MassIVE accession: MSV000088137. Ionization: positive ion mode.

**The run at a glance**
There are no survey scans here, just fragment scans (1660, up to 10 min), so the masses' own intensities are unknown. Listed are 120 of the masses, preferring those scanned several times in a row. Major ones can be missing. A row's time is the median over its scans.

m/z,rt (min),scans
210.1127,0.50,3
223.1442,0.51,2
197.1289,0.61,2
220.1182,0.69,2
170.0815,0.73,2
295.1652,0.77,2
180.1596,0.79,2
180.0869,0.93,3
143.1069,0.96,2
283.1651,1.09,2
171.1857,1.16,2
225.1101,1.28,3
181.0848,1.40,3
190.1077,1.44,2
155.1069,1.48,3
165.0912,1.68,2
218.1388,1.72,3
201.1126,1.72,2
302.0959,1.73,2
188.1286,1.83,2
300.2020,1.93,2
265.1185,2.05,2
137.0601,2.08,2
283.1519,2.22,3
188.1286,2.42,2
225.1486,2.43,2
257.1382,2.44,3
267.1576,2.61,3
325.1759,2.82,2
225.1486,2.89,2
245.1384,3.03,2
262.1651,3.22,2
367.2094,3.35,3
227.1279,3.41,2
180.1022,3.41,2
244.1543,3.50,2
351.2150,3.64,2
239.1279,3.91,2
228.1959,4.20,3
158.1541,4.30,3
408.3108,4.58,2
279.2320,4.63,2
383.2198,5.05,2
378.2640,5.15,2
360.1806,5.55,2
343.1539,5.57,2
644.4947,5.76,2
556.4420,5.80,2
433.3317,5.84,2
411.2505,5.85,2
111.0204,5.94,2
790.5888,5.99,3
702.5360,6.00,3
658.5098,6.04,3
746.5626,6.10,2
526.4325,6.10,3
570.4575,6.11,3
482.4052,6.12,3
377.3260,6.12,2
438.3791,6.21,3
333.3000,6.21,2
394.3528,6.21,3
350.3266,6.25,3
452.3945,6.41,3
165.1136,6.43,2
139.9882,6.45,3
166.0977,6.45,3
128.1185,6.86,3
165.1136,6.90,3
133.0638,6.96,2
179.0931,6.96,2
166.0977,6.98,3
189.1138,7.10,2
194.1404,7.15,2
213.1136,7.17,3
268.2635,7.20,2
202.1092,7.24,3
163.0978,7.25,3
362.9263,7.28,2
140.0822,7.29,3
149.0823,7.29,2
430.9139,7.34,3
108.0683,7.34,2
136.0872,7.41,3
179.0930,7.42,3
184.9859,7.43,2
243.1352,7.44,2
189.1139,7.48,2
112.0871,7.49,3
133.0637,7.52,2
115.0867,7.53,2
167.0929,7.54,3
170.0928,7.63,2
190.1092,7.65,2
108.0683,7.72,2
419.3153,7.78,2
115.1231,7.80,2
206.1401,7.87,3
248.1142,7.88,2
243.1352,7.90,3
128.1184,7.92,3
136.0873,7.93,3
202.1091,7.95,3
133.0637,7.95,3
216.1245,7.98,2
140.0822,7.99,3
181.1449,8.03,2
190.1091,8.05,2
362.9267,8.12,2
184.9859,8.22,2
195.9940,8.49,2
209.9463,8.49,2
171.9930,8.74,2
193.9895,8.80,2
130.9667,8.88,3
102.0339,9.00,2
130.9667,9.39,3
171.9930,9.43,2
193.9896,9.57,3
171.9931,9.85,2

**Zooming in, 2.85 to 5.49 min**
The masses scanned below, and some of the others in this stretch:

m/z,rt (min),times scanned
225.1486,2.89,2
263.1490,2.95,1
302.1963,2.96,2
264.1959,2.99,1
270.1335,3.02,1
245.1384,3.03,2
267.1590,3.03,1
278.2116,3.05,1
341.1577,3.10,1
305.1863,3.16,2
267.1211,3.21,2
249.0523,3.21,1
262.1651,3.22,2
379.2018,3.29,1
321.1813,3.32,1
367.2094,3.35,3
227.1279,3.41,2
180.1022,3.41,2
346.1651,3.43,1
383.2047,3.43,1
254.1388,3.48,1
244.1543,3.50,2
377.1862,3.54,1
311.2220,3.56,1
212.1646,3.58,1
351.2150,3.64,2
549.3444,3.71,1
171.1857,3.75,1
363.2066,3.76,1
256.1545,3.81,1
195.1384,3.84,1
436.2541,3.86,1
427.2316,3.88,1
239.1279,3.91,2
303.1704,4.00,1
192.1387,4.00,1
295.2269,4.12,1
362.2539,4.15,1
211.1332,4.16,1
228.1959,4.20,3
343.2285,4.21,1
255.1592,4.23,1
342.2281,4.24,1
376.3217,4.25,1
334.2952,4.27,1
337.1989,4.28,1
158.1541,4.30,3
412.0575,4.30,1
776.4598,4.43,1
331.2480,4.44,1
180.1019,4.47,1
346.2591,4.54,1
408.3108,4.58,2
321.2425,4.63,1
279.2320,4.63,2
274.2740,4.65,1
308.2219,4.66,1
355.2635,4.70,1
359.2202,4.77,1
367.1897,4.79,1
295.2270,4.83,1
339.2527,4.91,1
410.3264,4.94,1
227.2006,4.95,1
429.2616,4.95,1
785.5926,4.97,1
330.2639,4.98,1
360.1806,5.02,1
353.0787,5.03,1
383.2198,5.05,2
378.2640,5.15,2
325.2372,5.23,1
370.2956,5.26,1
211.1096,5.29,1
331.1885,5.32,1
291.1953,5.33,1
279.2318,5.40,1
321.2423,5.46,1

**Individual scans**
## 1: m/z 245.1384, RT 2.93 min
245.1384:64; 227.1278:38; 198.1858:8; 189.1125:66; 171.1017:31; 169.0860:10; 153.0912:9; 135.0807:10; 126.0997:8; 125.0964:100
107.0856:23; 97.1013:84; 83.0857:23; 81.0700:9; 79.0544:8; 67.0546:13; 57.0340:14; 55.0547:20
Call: The ion is C12H21O5+. Confidence 0.99.
Annotated peaks: 55.0547 = C4H7+; 57.0340 = C3H5O+; 67.0546 = C5H7+; 79.0544 = C6H7+; 81.0700 = C6H9+; 83.0857 = C6H11+; 97.1013 = C7H13+; 107.0856 = C8H11+; 125.0964 = C8H13O+; 135.0807 = C9H11O+; 153.0912 = C9H13O2+; 169.0860 = C9H13O3+; 171.1017 = C9H15O3+; 189.1125 = C9H17O4+; 227.1278 = C12H19O4+; 245.1384 = C12H21O5+ (precursor)

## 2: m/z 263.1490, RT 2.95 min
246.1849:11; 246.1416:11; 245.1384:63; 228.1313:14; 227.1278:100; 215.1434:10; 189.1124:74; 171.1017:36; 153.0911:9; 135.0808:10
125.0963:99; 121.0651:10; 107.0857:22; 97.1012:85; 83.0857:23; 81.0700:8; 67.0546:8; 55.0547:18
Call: C12H22O6, [M+H]+: MG 9:1;O2 or an isomer (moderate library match).
Annotated peaks: 55.0547 = C4H7+; 67.0546 = C5H7+; 81.0700 = C6H9+; 83.0857 = C6H11+; 97.1012 = C7H13+; 107.0857 = C8H11+; 125.0963 = C8H13O+; 135.0808 = C9H11O+; 153.0911 = C9H13O2+; 171.1017 = C9H15O3+; 189.1124 = C9H17O4+; 227.1278 = C12H19O4+; 245.1384 = C12H21O5+

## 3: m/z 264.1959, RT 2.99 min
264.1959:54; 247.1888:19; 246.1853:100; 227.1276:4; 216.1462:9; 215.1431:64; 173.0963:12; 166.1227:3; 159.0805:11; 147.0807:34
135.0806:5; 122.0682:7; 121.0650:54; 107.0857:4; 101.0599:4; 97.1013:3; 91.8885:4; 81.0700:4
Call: Formula C16H25NO2, ion [M+H]+. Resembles N-Desmethylvenlafaxine (CNCC(c1ccc(OC)cc1)C1(O)CCCCC1) but not peak for peak; possibly an isomer.
Annotated peaks: 121.0650 = C8H9O+; 147.0807 = C10H11O+; 215.1431 = C15H19O+; 246.1853 = C16H24NO+; 264.1959 = C16H26NO2+ (precursor)

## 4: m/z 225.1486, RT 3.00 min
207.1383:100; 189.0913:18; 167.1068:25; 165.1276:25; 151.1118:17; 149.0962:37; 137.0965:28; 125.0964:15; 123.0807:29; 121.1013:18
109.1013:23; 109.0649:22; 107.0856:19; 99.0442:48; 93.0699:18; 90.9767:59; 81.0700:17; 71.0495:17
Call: C13H21O3+; most likely C13H20O3 as [M+H]+. No structure assigned. Confidence 0.95.
Annotated peaks: 71.0495 = C4H7O+; 81.0700 = C6H9+; 93.0699 = C7H9+; 99.0442 = C5H7O2+; 107.0856 = C8H11+; 109.0649 = C7H9O+; 109.1013 = C8H13+; 121.1013 = C9H13+; 123.0807 = C8H11O+; 125.0964 = C8H13O+; 137.0965 = C9H13O+; 149.0962 = C10H13O+; 151.1118 = C10H15O+; 165.1276 = C11H17O+; 167.1068 = C10H15O2+; 207.1383 = C13H19O2+

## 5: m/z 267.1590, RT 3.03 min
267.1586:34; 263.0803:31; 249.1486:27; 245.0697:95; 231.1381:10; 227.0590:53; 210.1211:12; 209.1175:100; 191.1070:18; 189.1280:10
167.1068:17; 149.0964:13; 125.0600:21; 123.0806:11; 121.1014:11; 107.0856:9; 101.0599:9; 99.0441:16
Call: The ion is C15H23O4+. Confidence 0.99.
Annotated peaks: 99.0441 = C5H7O2+; 101.0599 = C5H9O2+; 107.0856 = C8H11+; 121.1014 = C9H13+; 123.0806 = C8H11O+; 125.0600 = C7H9O2+; 149.0964 = C10H13O+; 167.1068 = C10H15O2+; 189.1280 = C13H17O+; 191.1070 = C12H15O2+; 209.1175 = C12H17O3+; 231.1381 = C15H19O2+; 249.1486 = C15H21O3+; 267.1586 = C15H23O4+ (precursor)

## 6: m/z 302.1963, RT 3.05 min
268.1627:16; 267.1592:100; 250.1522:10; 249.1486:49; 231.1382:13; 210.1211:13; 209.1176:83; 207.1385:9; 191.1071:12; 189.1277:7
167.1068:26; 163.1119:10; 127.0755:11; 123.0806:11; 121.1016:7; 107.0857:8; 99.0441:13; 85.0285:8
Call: C15H28NO5+; most likely C15H24O5 as [M+NH4]+. No structure assigned. Confidence 0.97.
Annotated peaks: 85.0285 = C4H5O2+; 99.0441 = C5H7O2+; 107.0857 = C8H11+; 121.1016 = C9H13+; 123.0806 = C8H11O+; 127.0755 = C7H11O2+; 163.1119 = C11H15O+; 167.1068 = C10H15O2+; 189.1277 = C13H17O+; 191.1071 = C12H15O2+; 207.1385 = C13H19O2+; 209.1176 = C12H17O3+; 231.1382 = C15H19O2+; 249.1486 = C15H21O3+; 267.1592 = C15H23O4+

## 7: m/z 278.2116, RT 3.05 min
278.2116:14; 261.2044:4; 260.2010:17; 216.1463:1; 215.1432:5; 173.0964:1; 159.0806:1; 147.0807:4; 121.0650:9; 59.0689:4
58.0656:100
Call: C17H27NO2, seen as [M+H]+. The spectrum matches Venlafaxine, COc1ccc(C(CN(C)C)C2(O)CCCCC2)cc1 (MSI level 2). The isomer Zenidolol (Cc1ccc(OCC(O)C(C)NC(C)C)c2c1CCC2) fits about as well.
Annotated peaks: 58.0656 = C3H8N+; 121.0650 = C8H9O+; 147.0807 = C10H11O+; 215.1432 = C15H19O+; 260.2010 = C17H26NO+; 278.2116 = C17H28NO2+ (precursor)

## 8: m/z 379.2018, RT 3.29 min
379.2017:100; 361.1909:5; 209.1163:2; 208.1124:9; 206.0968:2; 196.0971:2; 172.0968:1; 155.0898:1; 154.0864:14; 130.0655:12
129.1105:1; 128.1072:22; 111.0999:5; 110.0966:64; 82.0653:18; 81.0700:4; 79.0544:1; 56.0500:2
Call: C23H27N2O3+; most likely C23H26N2O3 as [M+H]+. No structure assigned. Confidence 1.00.
Annotated peaks: 81.0700 = C6H9+; 82.0653 = C5H8N+; 110.0966 = C7H12N+; 128.1072 = C7H14NO+; 130.0655 = C9H8N+; 154.0864 = C8H12NO2+; 208.1124 = C15H14N+; 361.1909 = C23H25N2O2+; 379.2017 = C23H27N2O3+ (precursor)
Chance of each structure for C23H26N2O3 [M+H]+: 44% 4R-Hydroxy solifenacin, O=C(OC1CN2CCC1CC2)N1CC(O)c2ccccc2C1c1ccccc1; 7% O=C(OC1CC2CCN1CC2)N1CC(O)c2ccccc2C1c1ccccc1; 6% O=C(OC1CN2CCC1CC2)N1CCc2ccccc2C1(O)c1ccccc1; 43% something else

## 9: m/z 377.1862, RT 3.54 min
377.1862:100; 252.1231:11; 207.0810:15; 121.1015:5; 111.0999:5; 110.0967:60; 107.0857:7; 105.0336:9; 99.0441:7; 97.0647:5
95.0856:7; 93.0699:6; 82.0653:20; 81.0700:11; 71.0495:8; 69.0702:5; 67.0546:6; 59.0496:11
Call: Ion formula probably C23H25N2O3+. Confidence 0.58.
Annotated peaks: 59.0496 = C3H7O+; 67.0546 = C5H7+; 69.0702 = C5H9+; 71.0495 = C4H7O+; 81.0700 = C6H9+; 82.0653 = C5H8N+; 93.0699 = C7H9+; 95.0856 = C7H11+; 97.0647 = C6H9O+; 99.0441 = C5H7O2+; 105.0336 = C7H5O+; 107.0857 = C8H11+; 110.0967 = C7H12N+; 121.1015 = C9H13+; 207.0810 = C15H11O+; 377.1862 = C23H25N2O3+ (precursor)
Chance of each structure for C23H24N2O3 [M+H]+: 11% O=C1CN(C(=O)OC2CN3CCC2CC3)C(c2ccccc2)c2ccccc21 (in silico); 8% COc1ccccc1-c1cccc2cc(C(=O)NC3CN4CCC3CC4)oc12; 81% something else

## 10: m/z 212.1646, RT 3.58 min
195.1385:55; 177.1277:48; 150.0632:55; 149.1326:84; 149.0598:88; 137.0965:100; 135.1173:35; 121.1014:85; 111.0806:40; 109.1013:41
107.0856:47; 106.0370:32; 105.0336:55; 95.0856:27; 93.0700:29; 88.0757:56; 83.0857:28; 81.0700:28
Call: The ion is C12H22NO2+. Confidence 0.99.
Annotated peaks: 81.0700 = C6H9+; 83.0857 = C6H11+; 88.0757 = C4H10NO+; 93.0700 = C7H9+; 95.0856 = C7H11+; 105.0336 = C7H5O+; 107.0856 = C8H11+; 109.1013 = C8H13+; 111.0806 = C7H11O+; 121.1014 = C9H13+; 135.1173 = C10H15+; 137.0965 = C9H13O+; 149.1326 = C11H17+; 177.1277 = C12H17O+; 195.1385 = C12H19O2+

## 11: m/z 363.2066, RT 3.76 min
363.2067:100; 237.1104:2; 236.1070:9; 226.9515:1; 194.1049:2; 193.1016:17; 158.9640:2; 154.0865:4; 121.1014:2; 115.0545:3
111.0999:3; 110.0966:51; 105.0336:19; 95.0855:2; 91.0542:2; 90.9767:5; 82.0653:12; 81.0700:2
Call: Level 3: C23H26N2O2 | [M+H]+ | Solifenacin or isomer | O=C(OC1CN2CCC1CC2)N1CCc2ccccc2C1c1ccccc1.
Annotated peaks: 81.0700 = C6H9+; 82.0653 = C5H8N+; 91.0542 = C7H7+; 105.0336 = C7H5O+; 110.0966 = C7H12N+; 115.0545 = C9H7+; 154.0865 = C8H12NO2+; 193.1016 = C15H13+; 236.1070 = C16H14NO+; 363.2067 = C23H27N2O2+ (precursor)

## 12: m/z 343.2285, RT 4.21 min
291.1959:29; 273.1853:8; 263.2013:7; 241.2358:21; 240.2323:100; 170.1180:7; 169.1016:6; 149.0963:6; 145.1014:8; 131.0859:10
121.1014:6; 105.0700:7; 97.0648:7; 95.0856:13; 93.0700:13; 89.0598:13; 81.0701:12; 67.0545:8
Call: Low-mass fragments fit 169.1016 C13H13+, 149.0963 C10H13O+, 145.1014 C11H13+, 131.0859 C10H11+, 121.1014 C9H13+, 105.0700 C8H9+, 97.0648 C6H9O+, 95.0856 C7H11+, 93.0700 C7H9+, 89.0598 C4H9O2+, 81.0701 C6H9+, 67.0545 C5H7+.

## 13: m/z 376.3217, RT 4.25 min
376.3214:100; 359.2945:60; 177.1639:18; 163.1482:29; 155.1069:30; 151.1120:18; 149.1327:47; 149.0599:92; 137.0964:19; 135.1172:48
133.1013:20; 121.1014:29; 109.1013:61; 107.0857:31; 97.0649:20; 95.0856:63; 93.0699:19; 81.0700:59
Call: Ion formula probably C24H42NO2+. Confidence 0.75.
Annotated peaks: 81.0700 = C6H9+; 93.0699 = C7H9+; 95.0856 = C7H11+; 97.0649 = C6H9O+; 107.0857 = C8H11+; 109.1013 = C8H13+; 121.1014 = C9H13+; 133.1013 = C10H13+; 135.1172 = C10H15+; 137.0964 = C9H13O+; 149.0599 = C9H9O2+; 149.1327 = C11H17+; 151.1120 = C10H15O+; 155.1069 = C9H15O2+; 163.1482 = C12H19+; 177.1639 = C13H21+; 359.2945 = C24H39O2+; 376.3214 = C24H42NO2+ (precursor)

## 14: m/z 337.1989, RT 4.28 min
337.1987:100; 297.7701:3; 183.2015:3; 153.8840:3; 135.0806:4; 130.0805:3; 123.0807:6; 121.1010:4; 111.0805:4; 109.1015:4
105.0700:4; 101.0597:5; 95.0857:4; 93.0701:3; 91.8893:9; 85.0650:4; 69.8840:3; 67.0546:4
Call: Ion formula probably C17H30NaO5+. This ion alone may not settle the call. Confidence 0.76.
Annotated peaks: 67.0546 = C5H7+; 85.0650 = C5H9O+; 93.0701 = C7H9+; 95.0857 = C7H11+; 101.0597 = C5H9O2+; 105.0700 = C8H9+; 109.1015 = C8H13+; 111.0805 = C7H11O+; 121.1010 = C9H13+; 123.0807 = C8H11O+; 135.0806 = C9H11O+; 337.1987 = C17H30NaO5+ (precursor)

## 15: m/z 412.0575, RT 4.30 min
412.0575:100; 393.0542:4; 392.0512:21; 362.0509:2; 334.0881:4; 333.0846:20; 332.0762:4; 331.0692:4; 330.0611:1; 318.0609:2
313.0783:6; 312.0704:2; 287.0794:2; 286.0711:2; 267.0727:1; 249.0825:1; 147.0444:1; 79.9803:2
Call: [M+H]+ of C17H12F3N3O4S, probably Carboxylic acid celecoxib, NS(=O)(=O)c1ccc(-n2nc(C(F)(F)F)cc2-c2ccc(C(=O)O)cc2)cc1. Confidence 0.82.
Annotated peaks: 249.0825 = C16H10FN2+; 267.0727 = C16H9F2N2+; 287.0794 = C16H10F3N2+; 313.0783 = C17H11F2N2O2+; 318.0609 = C16H13FNO3S+; 331.0692 = C17H10F3N2O2+; 332.0762 = C17H11F3N2O2+•; 333.0846 = C17H12F3N2O2+; 392.0512 = C17H12F2N3O4S+; 412.0575 = C17H13F3N3O4S+ (precursor)
Chance of each structure for C17H12F3N3O4S [M+H]+: 82% Carboxylic acid celecoxib, NS(=O)(=O)c1ccc(-n2nc(C(F)(F)F)cc2-c2ccc(C(=O)O)cc2)cc1; 18% something else

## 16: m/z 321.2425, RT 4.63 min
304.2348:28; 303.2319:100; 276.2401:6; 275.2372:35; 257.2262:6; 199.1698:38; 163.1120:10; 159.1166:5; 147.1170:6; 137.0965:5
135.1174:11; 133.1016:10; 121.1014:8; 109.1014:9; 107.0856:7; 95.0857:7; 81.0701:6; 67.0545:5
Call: The ion is C20H33O3+. Confidence 1.00.
Annotated peaks: 67.0545 = C5H7+; 81.0701 = C6H9+; 95.0857 = C7H11+; 107.0856 = C8H11+; 109.1014 = C8H13+; 121.1014 = C9H13+; 133.1016 = C10H13+; 135.1174 = C10H15+; 137.0965 = C9H13O+; 147.1170 = C11H15+; 159.1166 = C12H15+; 163.1120 = C11H15O+; 199.1698 = C12H23O2+; 257.2262 = C19H29+; 275.2372 = C19H31O+; 303.2319 = C20H31O2+

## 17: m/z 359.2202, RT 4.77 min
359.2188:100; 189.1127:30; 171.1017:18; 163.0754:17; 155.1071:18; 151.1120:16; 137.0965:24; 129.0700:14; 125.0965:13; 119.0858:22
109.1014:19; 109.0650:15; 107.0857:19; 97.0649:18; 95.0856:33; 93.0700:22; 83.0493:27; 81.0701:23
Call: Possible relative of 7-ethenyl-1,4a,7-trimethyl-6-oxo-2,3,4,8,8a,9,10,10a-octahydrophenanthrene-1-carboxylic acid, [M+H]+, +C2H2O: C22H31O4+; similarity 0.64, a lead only. Low-mass fragments fit 171.1017 C9H15O3+, 155.1071 C9H15O2+, 151.1120 C10H15O+, 137.0965 C9H13O+, 129.0700 C10H9+, 125.0965 C8H13O+, 119.0858 C9H11+, 109.1014 C8H13+, 109.0650 C7H9O+, 107.0857 C8H11+, 97.0649 C6H9O+, 95.0856 C7H11+, 93.0700 C7H9+, 83.0493 C5H7O+, 81.0701 C6H9+.

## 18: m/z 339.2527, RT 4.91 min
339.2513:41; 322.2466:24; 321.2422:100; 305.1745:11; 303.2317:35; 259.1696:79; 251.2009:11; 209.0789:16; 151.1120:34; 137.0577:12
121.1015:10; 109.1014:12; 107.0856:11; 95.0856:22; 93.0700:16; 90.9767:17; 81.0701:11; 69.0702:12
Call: C20H35O4+; most likely C20H34O4 as [M+H]+. No structure assigned. Confidence 0.83.
Annotated peaks: 69.0702 = C5H9+; 81.0701 = C6H9+; 93.0700 = C7H9+; 95.0856 = C7H11+; 107.0856 = C8H11+; 109.1014 = C8H13+; 121.1015 = C9H13+; 151.1120 = C10H15O+; 251.2009 = C16H27O2+; 259.1696 = C17H23O2+; 303.2317 = C20H31O2+; 321.2422 = C20H33O3+; 339.2513 = C20H35O4+ (precursor)

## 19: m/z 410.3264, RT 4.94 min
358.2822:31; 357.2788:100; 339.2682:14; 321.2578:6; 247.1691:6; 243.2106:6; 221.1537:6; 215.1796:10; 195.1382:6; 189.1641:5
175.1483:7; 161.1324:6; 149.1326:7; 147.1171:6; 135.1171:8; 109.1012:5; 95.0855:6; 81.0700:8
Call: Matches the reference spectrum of Deoxycholic acid. Formula C24H40O4, ion [M+NH4]+, structure CC(CCC(=O)O)C1CCC2C3CCC4CC(O)CCC4(C)C3CC(O)C12C. The spectrum does not separate it from ChenoDeoxyCholic acid (CC(CCC(=O)O)C1CCC2C3C(O)CC4CC(O)CCC4(C)C3CCC12C).
Annotated peaks: 81.0700 = C6H9+; 95.0855 = C7H11+; 109.1012 = C8H13+; 135.1171 = C10H15+; 147.1171 = C11H15+; 149.1326 = C11H17+; 161.1324 = C12H17+; 175.1483 = C13H19+; 189.1641 = C14H21+; 195.1382 = C12H19O2+; 215.1796 = C16H23+; 221.1537 = C14H21O2+; 321.2578 = C24H33+; 339.2682 = C24H35O+; 357.2788 = C24H37O2+

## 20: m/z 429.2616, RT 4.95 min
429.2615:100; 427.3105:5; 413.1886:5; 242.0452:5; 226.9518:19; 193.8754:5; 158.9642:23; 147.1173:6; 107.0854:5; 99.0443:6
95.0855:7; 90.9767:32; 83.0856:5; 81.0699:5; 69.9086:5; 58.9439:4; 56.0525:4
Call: Low-mass fragments fit 147.1173 C11H15+, 107.0854 C8H11+, 99.0443 C5H7O2+, 95.0855 C7H11+, 83.0856 C6H11+, 81.0699 C6H9+.

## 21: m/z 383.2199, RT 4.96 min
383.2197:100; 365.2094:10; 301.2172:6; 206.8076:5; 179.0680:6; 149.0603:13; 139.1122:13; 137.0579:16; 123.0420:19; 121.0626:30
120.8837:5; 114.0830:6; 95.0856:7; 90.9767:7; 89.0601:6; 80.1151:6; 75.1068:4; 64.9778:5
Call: Ion formula probably C22H32NaO4+. Confidence 0.79.
Annotated peaks: 95.0856 = C7H11+; 121.0626 = C6H10NaO+; 123.0420 = C5H8NaO2+; 137.0579 = C6H10NaO2+; 139.1122 = C9H15O+; 149.0603 = C9H9O2+; 179.0680 = C8H12NaO3+; 301.2172 = C20H29O2+; 365.2094 = C22H30NaO3+; 383.2197 = C22H32NaO4+ (precursor)

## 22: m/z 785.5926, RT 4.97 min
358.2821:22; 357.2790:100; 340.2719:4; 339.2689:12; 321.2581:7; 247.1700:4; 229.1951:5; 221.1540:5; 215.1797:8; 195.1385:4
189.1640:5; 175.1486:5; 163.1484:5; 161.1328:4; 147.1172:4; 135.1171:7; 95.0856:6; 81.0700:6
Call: Appears at about the same time as scan 19, and together they fit one molecule, C24H40O4, as [M+NH4]+ there and [2M+H]+ here. The ion is then C48H81O8+.
Annotated peaks: 81.0700 = C6H9+; 95.0856 = C7H11+; 135.1171 = C10H15+; 147.1172 = C11H15+; 161.1328 = C12H17+; 163.1484 = C12H19+; 175.1486 = C13H19+; 189.1640 = C14H21+; 195.1385 = C12H19O2+; 215.1797 = C16H23+; 221.1540 = C14H21O2+; 229.1951 = C17H25+; 247.1700 = C16H23O2+; 321.2581 = C24H33+; 339.2689 = C24H35O+; 357.2790 = C24H37O2+

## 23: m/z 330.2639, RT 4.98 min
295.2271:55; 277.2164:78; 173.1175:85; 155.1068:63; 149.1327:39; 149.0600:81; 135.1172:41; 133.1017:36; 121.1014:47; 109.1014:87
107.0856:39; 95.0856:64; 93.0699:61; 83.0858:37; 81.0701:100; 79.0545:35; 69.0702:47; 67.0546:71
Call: C18H36NO4+; most likely C18H32O4 as [M+NH4]+. No structure assigned. Confidence 0.98.
Annotated peaks: 67.0546 = C5H7+; 69.0702 = C5H9+; 79.0545 = C6H7+; 81.0701 = C6H9+; 83.0858 = C6H11+; 93.0699 = C7H9+; 95.0856 = C7H11+; 107.0856 = C8H11+; 109.1014 = C8H13+; 121.1014 = C9H13+; 133.1017 = C10H13+; 135.1172 = C10H15+; 149.0600 = C9H9O2+; 149.1327 = C11H17+; 155.1068 = C9H15O2+; 173.1175 = C9H17O3+; 277.2164 = C18H29O2+; 295.2271 = C18H31O3+

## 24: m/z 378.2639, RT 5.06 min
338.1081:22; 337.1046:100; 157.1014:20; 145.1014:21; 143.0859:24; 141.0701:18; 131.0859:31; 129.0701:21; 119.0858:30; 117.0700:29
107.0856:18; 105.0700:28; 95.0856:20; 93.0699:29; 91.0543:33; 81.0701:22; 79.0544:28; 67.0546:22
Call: C22H36NO4+; most likely C22H32O4 as [M+NH4]+. No structure assigned. Confidence 0.98.
Annotated peaks: 67.0546 = C5H7+; 79.0544 = C6H7+; 81.0701 = C6H9+; 91.0543 = C7H7+; 93.0699 = C7H9+; 95.0856 = C7H11+; 105.0700 = C8H9+; 107.0856 = C8H11+; 117.0700 = C9H9+; 119.0858 = C9H11+; 129.0701 = C10H9+; 131.0859 = C10H11+; 141.0701 = C11H9+; 143.0859 = C11H11+; 145.1014 = C11H13+; 157.1014 = C12H13+

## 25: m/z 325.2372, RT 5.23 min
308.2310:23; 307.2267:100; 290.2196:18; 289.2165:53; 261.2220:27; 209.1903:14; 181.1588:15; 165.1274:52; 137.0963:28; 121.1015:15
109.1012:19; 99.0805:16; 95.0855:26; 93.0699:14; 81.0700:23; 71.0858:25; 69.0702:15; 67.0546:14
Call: C19H33O4+; most likely C19H32O4 as [M+H]+. No structure assigned. Confidence 0.80.
Annotated peaks: 67.0546 = C5H7+; 69.0702 = C5H9+; 71.0858 = C5H11+; 81.0700 = C6H9+; 93.0699 = C7H9+; 95.0855 = C7H11+; 99.0805 = C6H11O+; 109.1012 = C8H13+; 121.1015 = C9H13+; 137.0963 = C9H13O+; 165.1274 = C11H17O+; 181.1588 = C12H21O+; 209.1903 = C14H25O+; 261.2220 = C18H29O+; 289.2165 = C19H29O2+; 307.2267 = C19H31O3+

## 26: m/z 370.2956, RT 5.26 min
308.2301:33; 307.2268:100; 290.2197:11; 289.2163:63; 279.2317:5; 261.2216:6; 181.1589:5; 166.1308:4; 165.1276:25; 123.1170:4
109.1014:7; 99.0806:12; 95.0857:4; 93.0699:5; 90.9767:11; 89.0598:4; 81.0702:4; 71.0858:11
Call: C21H40NO4+; most likely C21H36O4 as [M+NH4]+. No structure assigned. Confidence 0.91.
Annotated peaks: 71.0858 = C5H11+; 81.0702 = C6H9+; 93.0699 = C7H9+; 95.0857 = C7H11+; 99.0806 = C6H11O+; 109.1014 = C8H13+; 123.1170 = C9H15+; 165.1276 = C11H17O+; 181.1589 = C12H21O+; 261.2216 = C18H29O+; 279.2317 = C18H31O2+; 289.2163 = C19H29O2+; 307.2268 = C19H31O3+

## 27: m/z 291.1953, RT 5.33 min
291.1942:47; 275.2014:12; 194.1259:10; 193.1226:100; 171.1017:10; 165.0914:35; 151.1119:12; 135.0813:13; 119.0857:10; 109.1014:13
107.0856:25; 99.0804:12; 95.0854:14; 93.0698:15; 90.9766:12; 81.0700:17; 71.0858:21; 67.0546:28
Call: The ion is C18H27O3+. Confidence 0.99.
Annotated peaks: 67.0546 = C5H7+; 71.0858 = C5H11+; 81.0700 = C6H9+; 93.0698 = C7H9+; 95.0854 = C7H11+; 99.0804 = C6H11O+; 107.0856 = C8H11+; 109.1014 = C8H13+; 119.0857 = C9H11+; 135.0813 = C9H11O+; 151.1119 = C10H15O+; 165.0914 = C10H13O2+; 171.1017 = C9H15O3+; 193.1226 = C12H17O2+; 291.1942 = C18H27O3+ (precursor)

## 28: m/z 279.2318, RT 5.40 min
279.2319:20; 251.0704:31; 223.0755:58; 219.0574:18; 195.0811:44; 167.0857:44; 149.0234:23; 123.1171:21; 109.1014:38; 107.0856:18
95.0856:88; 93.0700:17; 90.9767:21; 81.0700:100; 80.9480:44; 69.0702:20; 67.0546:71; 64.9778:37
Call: The ion is C18H31O2+. Confidence 1.00.
Annotated peaks: 67.0546 = C5H7+; 69.0702 = C5H9+; 81.0700 = C6H9+; 93.0700 = C7H9+; 95.0856 = C7H11+; 107.0856 = C8H11+; 109.1014 = C8H13+; 123.1171 = C9H15+; 279.2319 = C18H31O2+ (precursor)

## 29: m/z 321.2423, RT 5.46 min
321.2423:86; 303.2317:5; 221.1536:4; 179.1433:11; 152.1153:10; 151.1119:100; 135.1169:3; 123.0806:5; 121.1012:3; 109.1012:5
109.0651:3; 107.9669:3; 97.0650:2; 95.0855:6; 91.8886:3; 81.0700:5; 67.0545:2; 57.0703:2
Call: The ion is C20H33O3+. Confidence 0.99.
Annotated peaks: 81.0700 = C6H9+; 95.0855 = C7H11+; 109.1012 = C8H13+; 123.0806 = C8H11O+; 151.1119 = C10H15O+; 179.1433 = C12H19O+; 221.1536 = C14H21O2+; 303.2317 = C20H31O2+; 321.2423 = C20H33O3+ (precursor)

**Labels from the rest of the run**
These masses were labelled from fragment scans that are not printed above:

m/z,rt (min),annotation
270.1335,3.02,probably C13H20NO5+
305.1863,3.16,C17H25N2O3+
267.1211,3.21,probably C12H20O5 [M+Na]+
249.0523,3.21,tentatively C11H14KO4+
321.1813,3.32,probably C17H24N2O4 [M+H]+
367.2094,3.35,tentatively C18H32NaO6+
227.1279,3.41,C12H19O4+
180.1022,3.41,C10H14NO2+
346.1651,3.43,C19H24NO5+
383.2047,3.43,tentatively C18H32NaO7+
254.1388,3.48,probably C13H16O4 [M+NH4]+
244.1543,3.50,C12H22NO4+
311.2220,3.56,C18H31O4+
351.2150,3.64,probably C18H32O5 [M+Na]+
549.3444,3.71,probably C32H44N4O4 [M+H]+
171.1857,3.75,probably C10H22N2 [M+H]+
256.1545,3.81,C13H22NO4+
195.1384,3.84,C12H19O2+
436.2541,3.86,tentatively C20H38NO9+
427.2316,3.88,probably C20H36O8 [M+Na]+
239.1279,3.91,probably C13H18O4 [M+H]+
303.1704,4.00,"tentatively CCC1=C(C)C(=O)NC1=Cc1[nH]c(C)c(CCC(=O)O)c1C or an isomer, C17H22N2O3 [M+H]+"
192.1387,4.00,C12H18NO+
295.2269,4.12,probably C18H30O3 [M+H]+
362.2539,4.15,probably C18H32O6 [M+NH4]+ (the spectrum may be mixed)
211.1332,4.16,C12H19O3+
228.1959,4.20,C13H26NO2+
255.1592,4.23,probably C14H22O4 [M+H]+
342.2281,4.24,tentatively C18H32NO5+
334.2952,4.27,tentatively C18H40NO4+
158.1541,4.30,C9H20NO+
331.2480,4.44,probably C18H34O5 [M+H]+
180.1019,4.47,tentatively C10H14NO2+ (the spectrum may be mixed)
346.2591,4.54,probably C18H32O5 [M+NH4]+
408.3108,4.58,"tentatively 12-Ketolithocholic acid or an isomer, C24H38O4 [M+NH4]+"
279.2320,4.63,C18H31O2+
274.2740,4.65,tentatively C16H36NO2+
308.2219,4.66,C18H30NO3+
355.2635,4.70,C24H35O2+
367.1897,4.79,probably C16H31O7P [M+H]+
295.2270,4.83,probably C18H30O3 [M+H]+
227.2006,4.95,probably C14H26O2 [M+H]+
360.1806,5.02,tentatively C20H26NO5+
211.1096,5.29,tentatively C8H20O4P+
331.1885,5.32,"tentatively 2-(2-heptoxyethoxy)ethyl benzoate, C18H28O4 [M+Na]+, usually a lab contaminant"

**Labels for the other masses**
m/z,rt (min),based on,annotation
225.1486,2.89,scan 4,probably C13H20O3 [M+H]+
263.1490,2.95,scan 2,"tentatively MG 9:1;O2 or an isomer, C12H22O6 [M+H]+"
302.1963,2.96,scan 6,probably C15H24O5 [M+NH4]+
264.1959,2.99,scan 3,"tentatively N-Desmethylvenlafaxine or an isomer, C16H25NO2 [M+H]+"
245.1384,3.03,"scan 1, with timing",probably [M+H-H2O]+ of the molecule that gives 263.1490 (tentatively MG 9:1;O2 or an isomer)
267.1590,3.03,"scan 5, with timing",probably [M+H-H2O]+ of the molecule that gives 302.1963 (C15H24O5)
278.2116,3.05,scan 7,"putatively Venlafaxine or an isomer, C17H27NO2 [M+H]+"
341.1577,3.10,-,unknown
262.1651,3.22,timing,probably [M+NH4]+ of the molecule that gives 267.1211 (C12H20O5)
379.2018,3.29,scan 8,probably C23H26N2O3 [M+H]+
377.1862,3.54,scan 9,tentatively C23H25N2O3+
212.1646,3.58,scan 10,C12H22NO2+
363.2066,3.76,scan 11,"tentatively Solifenacin or an isomer, C23H26N2O2 [M+H]+"
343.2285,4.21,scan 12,unknown
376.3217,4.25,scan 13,tentatively C24H42NO2+
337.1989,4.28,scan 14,tentatively C17H30NaO5+
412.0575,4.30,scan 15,"likely Carboxylic acid celecoxib, C17H12F3N3O4S [M+H]+"
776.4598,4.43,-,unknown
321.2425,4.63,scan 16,C20H33O3+
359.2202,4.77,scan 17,unknown
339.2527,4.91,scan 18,probably C20H34O4 [M+H]+
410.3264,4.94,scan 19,"putatively Deoxycholic acid or an isomer, C24H40O4 [M+NH4]+"
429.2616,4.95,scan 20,unknown
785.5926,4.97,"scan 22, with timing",probably [2M+H]+ of the molecule that gives 410.3264 (putatively Deoxycholic acid or an isomer)
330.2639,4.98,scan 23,probably C18H32O4 [M+NH4]+
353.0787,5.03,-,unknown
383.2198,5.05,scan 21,tentatively C22H32NaO4+
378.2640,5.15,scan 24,probably C22H32O4 [M+NH4]+
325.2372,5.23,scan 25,probably C19H32O4 [M+H]+
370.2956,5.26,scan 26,probably C21H36O4 [M+NH4]+
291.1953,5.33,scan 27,C18H27O3+
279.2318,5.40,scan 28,C18H31O2+
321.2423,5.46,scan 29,C20H33O3+

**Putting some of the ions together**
- At 2.95 min, 2 masses probably come from one molecule, tentatively MG 9:1;O2 or an isomer (C12H22O6): 263.1490 [M+H]+ and 245.1384 [M+H-H2O]+.
- At 2.96 min, 2 masses probably come from one molecule, C15H24O5: 302.1963 [M+NH4]+ and 267.1590 [M+H-H2O]+.
- At 3.21 min, 2 masses probably come from one molecule, C12H20O5: 267.1211 [M+Na]+ and 262.1651 [M+NH4]+.
- At 4.94 min, 2 masses probably come from one molecule, putatively Deoxycholic acid or an isomer (C24H40O4): 410.3264 [M+NH4]+ and 785.5926 [2M+H]+.